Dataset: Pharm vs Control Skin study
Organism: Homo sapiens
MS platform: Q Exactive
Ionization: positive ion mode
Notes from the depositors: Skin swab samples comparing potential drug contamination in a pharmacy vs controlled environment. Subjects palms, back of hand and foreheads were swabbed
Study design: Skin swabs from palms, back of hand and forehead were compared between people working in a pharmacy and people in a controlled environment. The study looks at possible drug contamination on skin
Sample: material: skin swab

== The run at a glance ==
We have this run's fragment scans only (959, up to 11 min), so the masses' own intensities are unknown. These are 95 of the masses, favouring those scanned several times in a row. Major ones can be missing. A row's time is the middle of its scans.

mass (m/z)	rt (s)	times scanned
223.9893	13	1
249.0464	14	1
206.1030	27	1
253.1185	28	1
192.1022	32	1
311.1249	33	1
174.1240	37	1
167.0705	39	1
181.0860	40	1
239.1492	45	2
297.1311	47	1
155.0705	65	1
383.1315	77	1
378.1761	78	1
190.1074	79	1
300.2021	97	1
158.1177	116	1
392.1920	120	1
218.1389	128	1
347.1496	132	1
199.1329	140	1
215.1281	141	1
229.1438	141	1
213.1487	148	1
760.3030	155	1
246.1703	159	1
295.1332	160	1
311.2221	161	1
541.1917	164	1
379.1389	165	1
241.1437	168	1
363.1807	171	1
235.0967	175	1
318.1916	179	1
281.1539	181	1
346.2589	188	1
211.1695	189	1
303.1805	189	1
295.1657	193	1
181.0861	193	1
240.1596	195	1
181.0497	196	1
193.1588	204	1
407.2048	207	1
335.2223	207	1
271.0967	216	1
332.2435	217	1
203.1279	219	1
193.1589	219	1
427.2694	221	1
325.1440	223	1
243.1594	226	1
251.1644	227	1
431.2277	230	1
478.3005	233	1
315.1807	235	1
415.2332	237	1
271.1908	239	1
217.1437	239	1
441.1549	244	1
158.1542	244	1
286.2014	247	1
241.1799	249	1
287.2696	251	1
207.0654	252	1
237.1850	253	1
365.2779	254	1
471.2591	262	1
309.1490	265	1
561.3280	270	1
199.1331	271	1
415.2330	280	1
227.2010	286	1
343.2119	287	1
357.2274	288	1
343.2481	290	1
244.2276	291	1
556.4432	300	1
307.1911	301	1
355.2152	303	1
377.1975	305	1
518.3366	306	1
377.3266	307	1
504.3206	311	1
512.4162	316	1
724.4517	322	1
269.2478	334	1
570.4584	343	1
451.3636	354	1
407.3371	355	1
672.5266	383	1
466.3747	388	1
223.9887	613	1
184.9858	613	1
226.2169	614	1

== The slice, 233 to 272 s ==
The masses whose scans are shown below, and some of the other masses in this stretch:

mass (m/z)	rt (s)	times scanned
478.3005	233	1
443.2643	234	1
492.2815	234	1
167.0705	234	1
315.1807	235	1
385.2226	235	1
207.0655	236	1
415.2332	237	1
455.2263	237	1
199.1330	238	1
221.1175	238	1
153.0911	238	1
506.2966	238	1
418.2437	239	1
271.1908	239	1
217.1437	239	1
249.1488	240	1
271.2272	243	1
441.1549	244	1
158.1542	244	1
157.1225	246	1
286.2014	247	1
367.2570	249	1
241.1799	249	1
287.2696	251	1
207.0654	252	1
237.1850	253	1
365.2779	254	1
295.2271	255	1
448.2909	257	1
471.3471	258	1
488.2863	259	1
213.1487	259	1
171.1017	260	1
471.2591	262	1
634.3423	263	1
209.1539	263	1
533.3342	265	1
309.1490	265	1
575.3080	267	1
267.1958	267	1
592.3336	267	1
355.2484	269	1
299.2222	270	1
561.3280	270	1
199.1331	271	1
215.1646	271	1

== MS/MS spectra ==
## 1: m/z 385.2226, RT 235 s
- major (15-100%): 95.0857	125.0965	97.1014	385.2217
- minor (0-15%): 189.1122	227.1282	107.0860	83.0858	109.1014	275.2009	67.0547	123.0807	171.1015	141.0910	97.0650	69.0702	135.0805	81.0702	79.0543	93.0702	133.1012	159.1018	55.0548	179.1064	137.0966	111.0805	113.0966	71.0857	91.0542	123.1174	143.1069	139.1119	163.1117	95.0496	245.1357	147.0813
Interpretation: Ion formula probably C20H33O7+. A better scan would help confirm this. Confidence 0.84.
Assigned peaks: 55.0548: C4H7+ | 67.0547: C5H7+ | 69.0702: C5H9+ | 79.0543: C6H7+ | 81.0702: C6H9+ | 83.0858: C6H11+ | 93.0702: C7H9+ | 95.0857: C7H11+ | 97.0650: C6H9O+ | 97.1014: C7H13+ | 107.0860: C8H11+ | 109.1014: C8H13+ | 125.0965: C8H13O+ | 133.1012: C10H13+ | 135.0805: C9H11O+ | 141.0910: C8H13O2+ | 159.1018: C8H15O3+ | 171.1015: C9H15O3+ | 189.1122: C9H17O4+ | 227.1282: C12H19O4+ | 275.2009: C18H27O2+ | 385.2217: precursor

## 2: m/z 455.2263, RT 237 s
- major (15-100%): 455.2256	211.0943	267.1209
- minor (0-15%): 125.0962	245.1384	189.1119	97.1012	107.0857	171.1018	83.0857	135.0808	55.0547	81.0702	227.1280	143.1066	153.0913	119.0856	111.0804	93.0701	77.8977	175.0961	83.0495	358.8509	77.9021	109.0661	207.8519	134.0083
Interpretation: Ion formula probably C21H36NaO9+.
Assigned peaks: 55.0547: C4H7+ | 81.0702: C6H9+ | 83.0857: C6H11+ | 97.1012: C7H13+ | 107.0857: C8H11+ | 119.0856: C9H11+ | 125.0962: C8H13O+ | 135.0808: C9H11O+ | 143.1066: C8H15O2+ | 153.0913: C9H13O2+ | 171.1018: C9H15O3+ | 189.1119: C9H17O4+ | 211.0943: C9H16NaO4+ | 227.1280: C12H19O4+ | 245.1384: C12H21O5+ | 267.1209: C12H20NaO5+ | 455.2256: precursor

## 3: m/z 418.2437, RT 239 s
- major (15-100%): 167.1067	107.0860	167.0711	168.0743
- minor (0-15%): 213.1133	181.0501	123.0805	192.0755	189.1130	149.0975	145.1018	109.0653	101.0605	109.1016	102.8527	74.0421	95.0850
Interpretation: Ion formula probably C20H36NO8+. Confidence 0.71.
Assigned peaks: 95.0850: C7H11+ | 101.0605: C5H9O2+ | 107.0860: C8H11+ | 109.0653: C7H9O+ | 109.1016: C8H13+ | 145.1018: C11H13+ | 167.0711: C9H11O3+ | 167.1067: C10H15O2+ | 181.0501: C9H9O4+ | 189.1130: C9H17O4+ | 213.1133: C11H17O4+

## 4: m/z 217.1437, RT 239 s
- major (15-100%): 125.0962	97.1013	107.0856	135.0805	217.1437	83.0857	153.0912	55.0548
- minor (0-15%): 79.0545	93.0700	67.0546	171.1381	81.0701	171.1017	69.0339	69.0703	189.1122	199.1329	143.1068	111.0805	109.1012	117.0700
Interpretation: [M+H]+ of C11H20O4; a weak lead is azelaic acid monoethyl ester, CCOC(=O)CCCCCCCC(=O)O or something close to it. Confidence 0.51.
Assigned peaks: 55.0548: C4H7+ | 67.0546: C5H7+ | 69.0339: C4H5O+ | 69.0703: C5H9+ | 79.0545: C6H7+ | 81.0701: C6H9+ | 83.0857: C6H11+ | 93.0700: C7H9+ | 97.1013: C7H13+ | 107.0856: C8H11+ | 125.0962: C8H13O+ | 135.0805: C9H11O+ | 153.0912: C9H13O2+ | 171.1017: C9H15O3+ | 171.1381: C10H19O2+ | 189.1122: C9H17O4+ | 217.1437: precursor
Possible structures for C11H20O4 [M+H]+ (probability): azelaic acid monoethyl ester, CCOC(=O)CCCCCCCC(=O)O: 47% | Undecanedioic acid, O=C(O)CCCCCCCCCC(=O)O: 3% | something else: 50%

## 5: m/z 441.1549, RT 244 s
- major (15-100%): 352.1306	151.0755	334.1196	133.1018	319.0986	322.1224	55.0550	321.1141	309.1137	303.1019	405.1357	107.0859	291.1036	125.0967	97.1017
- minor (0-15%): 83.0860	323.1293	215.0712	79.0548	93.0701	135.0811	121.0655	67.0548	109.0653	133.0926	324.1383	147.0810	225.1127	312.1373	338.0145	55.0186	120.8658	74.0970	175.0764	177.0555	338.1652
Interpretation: Ion formula probably C24H25O8+. Confidence 0.56.
Assigned peaks: 55.0186: C3H3O+ | 55.0550: C4H7+ | 67.0548: C5H7+ | 79.0548: C6H7+ | 83.0860: C6H11+ | 93.0701: C7H9+ | 97.1017: C7H13+ | 107.0859: C8H11+ | 109.0653: C7H9O+ | 121.0655: C8H9O+ | 125.0967: C8H13O+ | 133.1018: C10H13+ | 135.0811: C9H11O+ | 147.0810: C10H11O+ | 151.0755: C9H11O2+ | 175.0764: C11H11O2+ | 177.0555: C10H9O3+ | 215.0712: C13H11O3+ | 225.1127: C12H17O4+ | 303.1019: C20H15O3+ | 334.1196: C21H18O4+• | 352.1306: C21H20O5+•

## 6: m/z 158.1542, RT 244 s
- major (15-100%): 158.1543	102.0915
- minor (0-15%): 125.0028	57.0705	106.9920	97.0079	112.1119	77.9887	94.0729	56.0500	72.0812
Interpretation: Ion C9H20NO+, likely [M+H]+ of C9H19NO; structure open. Confidence 0.83.
Assigned peaks: 57.0705: C4H9+ | 102.0915: C5H12NO+ | 112.1119: C7H14N+ | 158.1543: precursor

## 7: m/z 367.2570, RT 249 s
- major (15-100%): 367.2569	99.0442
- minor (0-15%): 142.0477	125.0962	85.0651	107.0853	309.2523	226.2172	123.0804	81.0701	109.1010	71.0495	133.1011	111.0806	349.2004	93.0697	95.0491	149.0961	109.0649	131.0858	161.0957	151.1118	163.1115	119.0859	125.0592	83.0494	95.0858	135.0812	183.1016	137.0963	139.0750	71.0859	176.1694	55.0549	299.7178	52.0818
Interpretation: Small ions: 163.1115 C11H15O+, 151.1118 C10H15O+, 149.0961 C10H13O+, 137.0963 C9H13O+, 133.1011 C10H13+, 131.0858 C10H11+, 125.0962 C8H13O+, 119.0859 C9H11+, 111.0806 C7H11O+, 109.1010 C8H13+, 109.0649 C7H9O+, 107.0853 C8H11+, 99.0442 C5H7O2+, 95.0858 C7H11+, 95.0491 C6H7O+, 93.0697 C7H9+, 85.0651 C5H9O+, 83.0494 C5H7O+, 81.0701 C6H9+, 71.0859 C5H11+, 71.0495 C4H7O+. Formula: undetermined. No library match.

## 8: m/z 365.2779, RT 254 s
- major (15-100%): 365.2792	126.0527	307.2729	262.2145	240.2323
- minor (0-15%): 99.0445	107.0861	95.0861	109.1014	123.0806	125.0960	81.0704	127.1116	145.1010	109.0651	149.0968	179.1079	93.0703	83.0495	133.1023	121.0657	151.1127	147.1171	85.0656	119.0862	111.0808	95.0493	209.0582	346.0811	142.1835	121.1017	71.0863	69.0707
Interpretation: [M+Na]+ of C19H38N2O3; probably Lauramidopropyl betaine, CCCCCCCCCCCC(=O)NCCC[N+](C)(C)CC(=O)[O-] or a near isomer. Confidence 0.82.
Assigned peaks: 69.0707: C5H9+ | 71.0863: C5H11+ | 81.0704: C6H9+ | 83.0495: C5H7O+ | 85.0656: C5H9O+ | 93.0703: C7H9+ | 95.0493: C6H7O+ | 95.0861: C7H11+ | 99.0445: C5H7O2+ | 107.0861: C8H11+ | 109.0651: C7H9O+ | 109.1014: C8H13+ | 111.0808: C7H11O+ | 119.0862: C9H11+ | 121.0657: C8H9O+ | 121.1017: C9H13+ | 125.0960: C8H13O+ | 126.0527: C4H9NNaO2+ | 127.1116: C8H15O+ | 133.1023: C10H13+ | 145.1010: C11H13+ | 147.1171: C11H15+ | 149.0968: C10H13O+ | 151.1127: C10H15O+ | 240.2323: C15H30NO+ | 262.2145: C15H29NNaO+ | 307.2729: C17H36N2NaO+ | 365.2792: precursor

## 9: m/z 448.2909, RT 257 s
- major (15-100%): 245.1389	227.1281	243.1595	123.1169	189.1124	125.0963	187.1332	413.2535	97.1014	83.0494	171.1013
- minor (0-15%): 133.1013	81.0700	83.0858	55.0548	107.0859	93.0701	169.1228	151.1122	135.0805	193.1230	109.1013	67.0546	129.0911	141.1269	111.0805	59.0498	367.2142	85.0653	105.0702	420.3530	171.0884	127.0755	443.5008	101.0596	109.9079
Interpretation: Ion formula probably C22H42NO8+.
Assigned peaks: 55.0548: C4H7+ | 67.0546: C5H7+ | 81.0700: C6H9+ | 83.0494: C5H7O+ | 83.0858: C6H11+ | 93.0701: C7H9+ | 97.1014: C7H13+ | 107.0859: C8H11+ | 109.1013: C8H13+ | 123.1169: C9H15+ | 125.0963: C8H13O+ | 133.1013: C10H13+ | 135.0805: C9H11O+ | 151.1122: C10H15O+ | 169.1228: C10H17O2+ | 171.1013: C9H15O3+ | 187.1332: C10H19O3+ | 189.1124: C9H17O4+ | 193.1230: C12H17O2+ | 227.1281: C12H19O4+ | 243.1595: C13H23O4+ | 245.1389: C12H21O5+ | 413.2535: C22H37O7+

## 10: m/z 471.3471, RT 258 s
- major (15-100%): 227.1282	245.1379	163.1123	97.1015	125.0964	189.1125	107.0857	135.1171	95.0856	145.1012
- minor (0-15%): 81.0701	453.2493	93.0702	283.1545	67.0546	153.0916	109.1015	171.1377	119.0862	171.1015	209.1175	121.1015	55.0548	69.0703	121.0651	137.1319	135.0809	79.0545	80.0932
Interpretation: Ion formula C30H47O4+; adduct and structure open. A better scan would help confirm this. Confidence 0.96.
Assigned peaks: 55.0548: C4H7+ | 67.0546: C5H7+ | 69.0703: C5H9+ | 79.0545: C6H7+ | 81.0701: C6H9+ | 93.0702: C7H9+ | 95.0856: C7H11+ | 97.1015: C7H13+ | 107.0857: C8H11+ | 109.1015: C8H13+ | 119.0862: C9H11+ | 121.0651: C8H9O+ | 121.1015: C9H13+ | 125.0964: C8H13O+ | 135.0809: C9H11O+ | 135.1171: C10H15+ | 137.1319: C10H17+ | 145.1012: C11H13+ | 153.0916: C9H13O2+ | 163.1123: C11H15O+ | 171.1015: C9H15O3+ | 171.1377: C10H19O2+ | 189.1125: C9H17O4+ | 209.1175: C12H17O3+ | 227.1282: C12H19O4+

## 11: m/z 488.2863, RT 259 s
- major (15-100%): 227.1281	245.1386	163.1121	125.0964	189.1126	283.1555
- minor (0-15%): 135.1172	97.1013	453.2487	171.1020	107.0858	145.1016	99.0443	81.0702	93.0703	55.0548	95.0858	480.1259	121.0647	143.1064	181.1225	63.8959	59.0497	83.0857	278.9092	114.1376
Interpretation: Ion formula probably C24H42NO9+. This ion alone may not settle the call. Confidence 0.68.
Assigned peaks: 55.0548: C4H7+ | 81.0702: C6H9+ | 93.0703: C7H9+ | 95.0858: C7H11+ | 97.1013: C7H13+ | 99.0443: C5H7O2+ | 107.0858: C8H11+ | 121.0647: C8H9O+ | 125.0964: C8H13O+ | 135.1172: C10H15+ | 143.1064: C8H15O2+ | 145.1016: C11H13+ | 163.1121: C11H15O+ | 171.1020: C9H15O3+ | 189.1126: C9H17O4+ | 227.1281: C12H19O4+ | 245.1386: C12H21O5+ | 453.2487: C24H37O8+

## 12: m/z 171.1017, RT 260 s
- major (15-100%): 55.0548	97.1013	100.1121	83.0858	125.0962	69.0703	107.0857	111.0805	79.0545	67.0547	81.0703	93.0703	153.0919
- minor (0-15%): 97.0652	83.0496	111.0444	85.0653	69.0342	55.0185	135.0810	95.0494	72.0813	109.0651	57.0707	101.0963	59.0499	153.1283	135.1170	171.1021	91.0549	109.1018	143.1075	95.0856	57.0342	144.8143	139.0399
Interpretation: Ion C9H15O3+, likely [M+H]+ of C9H14O3; structure open. Confidence 0.77.
Assigned peaks: 55.0185: C3H3O+ | 55.0548: C4H7+ | 57.0342: C3H5O+ | 57.0707: C4H9+ | 59.0499: C3H7O+ | 67.0547: C5H7+ | 69.0342: C4H5O+ | 69.0703: C5H9+ | 79.0545: C6H7+ | 81.0703: C6H9+ | 83.0496: C5H7O+ | 83.0858: C6H11+ | 85.0653: C5H9O+ | 91.0549: C7H7+ | 93.0703: C7H9+ | 95.0494: C6H7O+ | 95.0856: C7H11+ | 97.0652: C6H9O+ | 97.1013: C7H13+ | 101.0963: C6H13O+ | 107.0857: C8H11+ | 109.0651: C7H9O+ | 109.1018: C8H13+ | 111.0444: C6H7O2+ | 111.0805: C7H11O+ | 125.0962: C8H13O+ | 135.0810: C9H11O+ | 143.1075: C8H15O2+ | 153.0919: C9H13O2+ | 171.1021: precursor

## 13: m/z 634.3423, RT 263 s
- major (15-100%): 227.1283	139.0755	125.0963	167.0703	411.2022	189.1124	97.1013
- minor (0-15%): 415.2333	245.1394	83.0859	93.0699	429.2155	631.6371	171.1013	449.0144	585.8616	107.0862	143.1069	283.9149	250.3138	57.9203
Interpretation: Ion formula probably C30H52NO13+. Confidence 0.69.
Assigned peaks: 83.0859: C6H11+ | 93.0699: C7H9+ | 97.1013: C7H13+ | 107.0862: C8H11+ | 125.0963: C8H13O+ | 139.0755: C8H11O2+ | 143.1069: C8H15O2+ | 167.0703: C9H11O3+ | 171.1013: C9H15O3+ | 189.1124: C9H17O4+ | 227.1283: C12H19O4+ | 245.1394: C12H21O5+ | 411.2022: C21H31O8+ | 415.2333: C21H35O8+

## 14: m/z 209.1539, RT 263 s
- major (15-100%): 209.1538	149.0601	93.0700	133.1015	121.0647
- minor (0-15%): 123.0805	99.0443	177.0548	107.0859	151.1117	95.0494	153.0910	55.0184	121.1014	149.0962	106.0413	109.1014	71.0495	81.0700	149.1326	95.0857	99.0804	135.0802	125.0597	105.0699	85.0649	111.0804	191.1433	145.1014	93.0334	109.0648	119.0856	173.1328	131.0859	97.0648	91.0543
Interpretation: Ion C13H21O2+, likely [M+H]+ of C13H20O2; structure open. Confidence 0.80.
Assigned peaks: 55.0184: C3H3O+ | 71.0495: C4H7O+ | 81.0700: C6H9+ | 85.0649: C5H9O+ | 91.0543: C7H7+ | 93.0334: C6H5O+ | 93.0700: C7H9+ | 95.0494: C6H7O+ | 95.0857: C7H11+ | 97.0648: C6H9O+ | 99.0443: C5H7O2+ | 99.0804: C6H11O+ | 105.0699: C8H9+ | 106.0413: C7H6O+• | 107.0859: C8H11+ | 109.0648: C7H9O+ | 109.1014: C8H13+ | 111.0804: C7H11O+ | 119.0856: C9H11+ | 121.0647: C8H9O+ | 121.1014: C9H13+ | 125.0597: C7H9O2+ | 131.0859: C10H11+ | 133.1015: C10H13+ | 135.0802: C9H11O+ | 145.1014: C11H13+ | 149.0962: C10H13O+ | 149.1326: C11H17+ | 151.1117: C10H15O+ | 153.0910: C9H13O2+ | 173.1328: C13H17+ | 191.1433: C13H19O+ | 209.1538: precursor

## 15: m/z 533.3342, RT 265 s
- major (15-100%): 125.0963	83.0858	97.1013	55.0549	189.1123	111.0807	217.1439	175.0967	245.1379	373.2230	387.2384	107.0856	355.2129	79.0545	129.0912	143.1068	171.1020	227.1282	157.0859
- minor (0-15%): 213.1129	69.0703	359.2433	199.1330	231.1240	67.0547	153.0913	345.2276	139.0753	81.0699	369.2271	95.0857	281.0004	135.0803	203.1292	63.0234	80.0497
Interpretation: Ion formula probably C27H49O10+.
Assigned peaks: 55.0549: C4H7+ | 63.0234: C5H3+ | 67.0547: C5H7+ | 69.0703: C5H9+ | 79.0545: C6H7+ | 81.0699: C6H9+ | 83.0858: C6H11+ | 95.0857: C7H11+ | 97.1013: C7H13+ | 107.0856: C8H11+ | 111.0807: C7H11O+ | 125.0963: C8H13O+ | 129.0912: C7H13O2+ | 135.0803: C9H11O+ | 139.0753: C8H11O2+ | 143.1068: C8H15O2+ | 153.0913: C9H13O2+ | 157.0859: C8H13O3+ | 171.1020: C9H15O3+ | 175.0967: C8H15O4+ | 189.1123: C9H17O4+ | 199.1330: C11H19O3+ | 213.1129: C11H17O4+ | 217.1439: C11H21O4+ | 227.1282: C12H19O4+ | 231.1240: C11H19O5+ | 245.1379: C12H21O5+ | 345.2276: C18H33O6+ | 355.2129: C19H31O6+ | 359.2433: C19H35O6+ | 369.2271: C20H33O6+ | 373.2230: C19H33O7+ | 387.2384: C20H35O7+

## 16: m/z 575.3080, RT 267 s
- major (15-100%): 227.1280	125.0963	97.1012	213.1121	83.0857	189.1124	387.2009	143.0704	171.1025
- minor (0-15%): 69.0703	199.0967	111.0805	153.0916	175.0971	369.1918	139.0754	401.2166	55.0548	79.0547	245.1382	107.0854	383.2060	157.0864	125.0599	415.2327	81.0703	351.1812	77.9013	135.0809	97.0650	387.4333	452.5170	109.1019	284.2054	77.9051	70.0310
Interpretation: Ion formula probably C28H47O12+.
Assigned peaks: 55.0548: C4H7+ | 69.0703: C5H9+ | 79.0547: C6H7+ | 81.0703: C6H9+ | 83.0857: C6H11+ | 97.0650: C6H9O+ | 97.1012: C7H13+ | 107.0854: C8H11+ | 109.1019: C8H13+ | 111.0805: C7H11O+ | 125.0599: C7H9O2+ | 125.0963: C8H13O+ | 135.0809: C9H11O+ | 139.0754: C8H11O2+ | 143.0704: C7H11O3+ | 153.0916: C9H13O2+ | 157.0864: C8H13O3+ | 171.1025: C9H15O3+ | 175.0971: C8H15O4+ | 189.1124: C9H17O4+ | 199.0967: C10H15O4+ | 213.1121: C11H17O4+ | 227.1280: C12H19O4+ | 245.1382: C12H21O5+ | 351.1812: C19H27O6+ | 369.1918: C19H29O7+ | 383.2060: C20H31O7+ | 387.2009: C19H31O8+ | 401.2166: C20H33O8+ | 415.2327: C21H35O8+

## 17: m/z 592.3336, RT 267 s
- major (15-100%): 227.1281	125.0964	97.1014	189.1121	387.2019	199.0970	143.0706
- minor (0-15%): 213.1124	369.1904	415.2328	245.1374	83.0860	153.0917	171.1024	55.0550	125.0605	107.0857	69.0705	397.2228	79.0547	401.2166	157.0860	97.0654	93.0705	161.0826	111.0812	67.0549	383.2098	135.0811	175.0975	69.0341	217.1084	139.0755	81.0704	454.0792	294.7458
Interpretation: Ion formula probably C28H50NO12+.
Assigned peaks: 55.0550: C4H7+ | 67.0549: C5H7+ | 69.0705: C5H9+ | 79.0547: C6H7+ | 83.0860: C6H11+ | 93.0705: C7H9+ | 97.0654: C6H9O+ | 97.1014: C7H13+ | 107.0857: C8H11+ | 111.0812: C7H11O+ | 125.0605: C7H9O2+ | 125.0964: C8H13O+ | 143.0706: C7H11O3+ | 153.0917: C9H13O2+ | 157.0860: C8H13O3+ | 171.1024: C9H15O3+ | 189.1121: C9H17O4+ | 199.0970: C10H15O4+ | 213.1124: C11H17O4+ | 227.1281: C12H19O4+ | 369.1904: C19H29O7+ | 387.2019: C19H31O8+ | 397.2228: C21H33O7+ | 401.2166: C20H33O8+ | 415.2328: C21H35O8+

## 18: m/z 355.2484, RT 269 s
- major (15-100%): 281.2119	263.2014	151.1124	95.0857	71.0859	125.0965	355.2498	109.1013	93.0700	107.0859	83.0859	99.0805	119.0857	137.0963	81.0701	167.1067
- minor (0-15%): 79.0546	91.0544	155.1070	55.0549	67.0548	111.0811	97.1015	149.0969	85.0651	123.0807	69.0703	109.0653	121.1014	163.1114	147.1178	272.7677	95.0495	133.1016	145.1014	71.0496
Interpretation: Ion C20H35O5+, likely [M+H]+ of C20H34O5; structure open. Confidence 0.78.
Assigned peaks: 55.0549: C4H7+ | 67.0548: C5H7+ | 69.0703: C5H9+ | 71.0496: C4H7O+ | 71.0859: C5H11+ | 79.0546: C6H7+ | 81.0701: C6H9+ | 83.0859: C6H11+ | 85.0651: C5H9O+ | 91.0544: C7H7+ | 93.0700: C7H9+ | 95.0495: C6H7O+ | 95.0857: C7H11+ | 97.1015: C7H13+ | 99.0805: C6H11O+ | 107.0859: C8H11+ | 109.0653: C7H9O+ | 109.1013: C8H13+ | 111.0811: C7H11O+ | 119.0857: C9H11+ | 121.1014: C9H13+ | 125.0965: C8H13O+ | 133.1016: C10H13+ | 137.0963: C9H13O+ | 145.1014: C11H13+ | 147.1178: C11H15+ | 149.0969: C10H13O+ | 151.1124: C10H15O+ | 155.1070: C9H15O2+ | 163.1114: C11H15O+ | 167.1067: C10H15O2+ | 263.2014: C17H27O2+ | 281.2119: C17H29O3+ | 355.2498: precursor

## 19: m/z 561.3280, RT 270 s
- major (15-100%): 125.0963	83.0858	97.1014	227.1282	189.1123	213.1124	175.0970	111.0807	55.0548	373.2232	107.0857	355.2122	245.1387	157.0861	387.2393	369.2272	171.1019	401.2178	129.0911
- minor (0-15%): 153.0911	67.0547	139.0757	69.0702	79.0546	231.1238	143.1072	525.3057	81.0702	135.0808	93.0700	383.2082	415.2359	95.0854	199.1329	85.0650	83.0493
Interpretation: Ion formula probably C28H49O11+.
Assigned peaks: 55.0548: C4H7+ | 67.0547: C5H7+ | 69.0702: C5H9+ | 79.0546: C6H7+ | 81.0702: C6H9+ | 83.0493: C5H7O+ | 83.0858: C6H11+ | 85.0650: C5H9O+ | 93.0700: C7H9+ | 95.0854: C7H11+ | 97.1014: C7H13+ | 107.0857: C8H11+ | 111.0807: C7H11O+ | 125.0963: C8H13O+ | 129.0911: C7H13O2+ | 135.0808: C9H11O+ | 139.0757: C8H11O2+ | 143.1072: C8H15O2+ | 153.0911: C9H13O2+ | 157.0861: C8H13O3+ | 171.1019: C9H15O3+ | 175.0970: C8H15O4+ | 189.1123: C9H17O4+ | 199.1329: C11H19O3+ | 213.1124: C11H17O4+ | 227.1282: C12H19O4+ | 231.1238: C11H19O5+ | 245.1387: C12H21O5+ | 355.2122: C19H31O6+ | 369.2272: C20H33O6+ | 373.2232: C19H33O7+ | 387.2393: C20H35O7+ | 401.2178: C20H33O8+ | 525.3057: C28H45O9+

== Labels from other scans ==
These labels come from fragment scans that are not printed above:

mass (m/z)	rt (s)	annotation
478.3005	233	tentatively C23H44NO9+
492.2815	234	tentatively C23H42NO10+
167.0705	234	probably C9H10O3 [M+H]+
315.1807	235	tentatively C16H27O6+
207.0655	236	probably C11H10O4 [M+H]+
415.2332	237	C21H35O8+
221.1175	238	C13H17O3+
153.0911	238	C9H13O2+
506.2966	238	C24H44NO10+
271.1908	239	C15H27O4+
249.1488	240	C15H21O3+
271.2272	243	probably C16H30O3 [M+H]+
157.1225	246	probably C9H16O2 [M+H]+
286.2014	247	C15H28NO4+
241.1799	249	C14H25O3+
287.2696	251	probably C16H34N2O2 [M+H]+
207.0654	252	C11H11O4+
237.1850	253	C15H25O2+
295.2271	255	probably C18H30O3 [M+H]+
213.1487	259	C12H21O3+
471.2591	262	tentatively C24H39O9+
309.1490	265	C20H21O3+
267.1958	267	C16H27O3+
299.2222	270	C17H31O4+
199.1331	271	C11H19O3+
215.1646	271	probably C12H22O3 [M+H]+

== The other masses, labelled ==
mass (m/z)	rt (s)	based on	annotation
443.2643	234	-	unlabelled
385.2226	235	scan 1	tentatively C20H33O7+
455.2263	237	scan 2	tentatively C21H36NaO9+
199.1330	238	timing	probably [M+H-H2O]+ of the molecule that gives 217.1437 (tentatively azelaic acid monoethyl ester or an isomer)
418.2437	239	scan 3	tentatively C20H36NO8+
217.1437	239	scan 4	tentatively azelaic acid monoethyl ester or an isomer, C11H20O4 [M+H]+
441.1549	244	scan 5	tentatively C24H25O8+
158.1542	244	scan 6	probably C9H19NO [M+H]+
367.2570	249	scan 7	unlabelled
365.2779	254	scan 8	likely Lauramidopropyl betaine or an isomer, C19H38N2O3 [M+Na]+, usually a lab contaminant
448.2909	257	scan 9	tentatively C22H42NO8+
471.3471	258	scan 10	probably C30H47O4+
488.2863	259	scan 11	tentatively C24H42NO9+
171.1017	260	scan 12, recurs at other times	probably C9H14O3 [M+H]+ (perhaps background, or a peak's tail)
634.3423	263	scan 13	tentatively C30H52NO13+
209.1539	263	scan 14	probably C13H20O2 [M+H]+
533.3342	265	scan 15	tentatively C27H49O10+
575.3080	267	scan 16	tentatively C28H47O12+
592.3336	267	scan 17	tentatively C28H50NO12+
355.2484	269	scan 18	probably C20H34O5 [M+H]+
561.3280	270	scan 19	tentatively C28H49O11+

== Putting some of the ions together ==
- At 239 s, 2 masses probably come from one molecule, tentatively azelaic acid monoethyl ester or an isomer (C11H20O4): 217.1437 [M+H]+ and 199.1330 [M+H-H2O]+.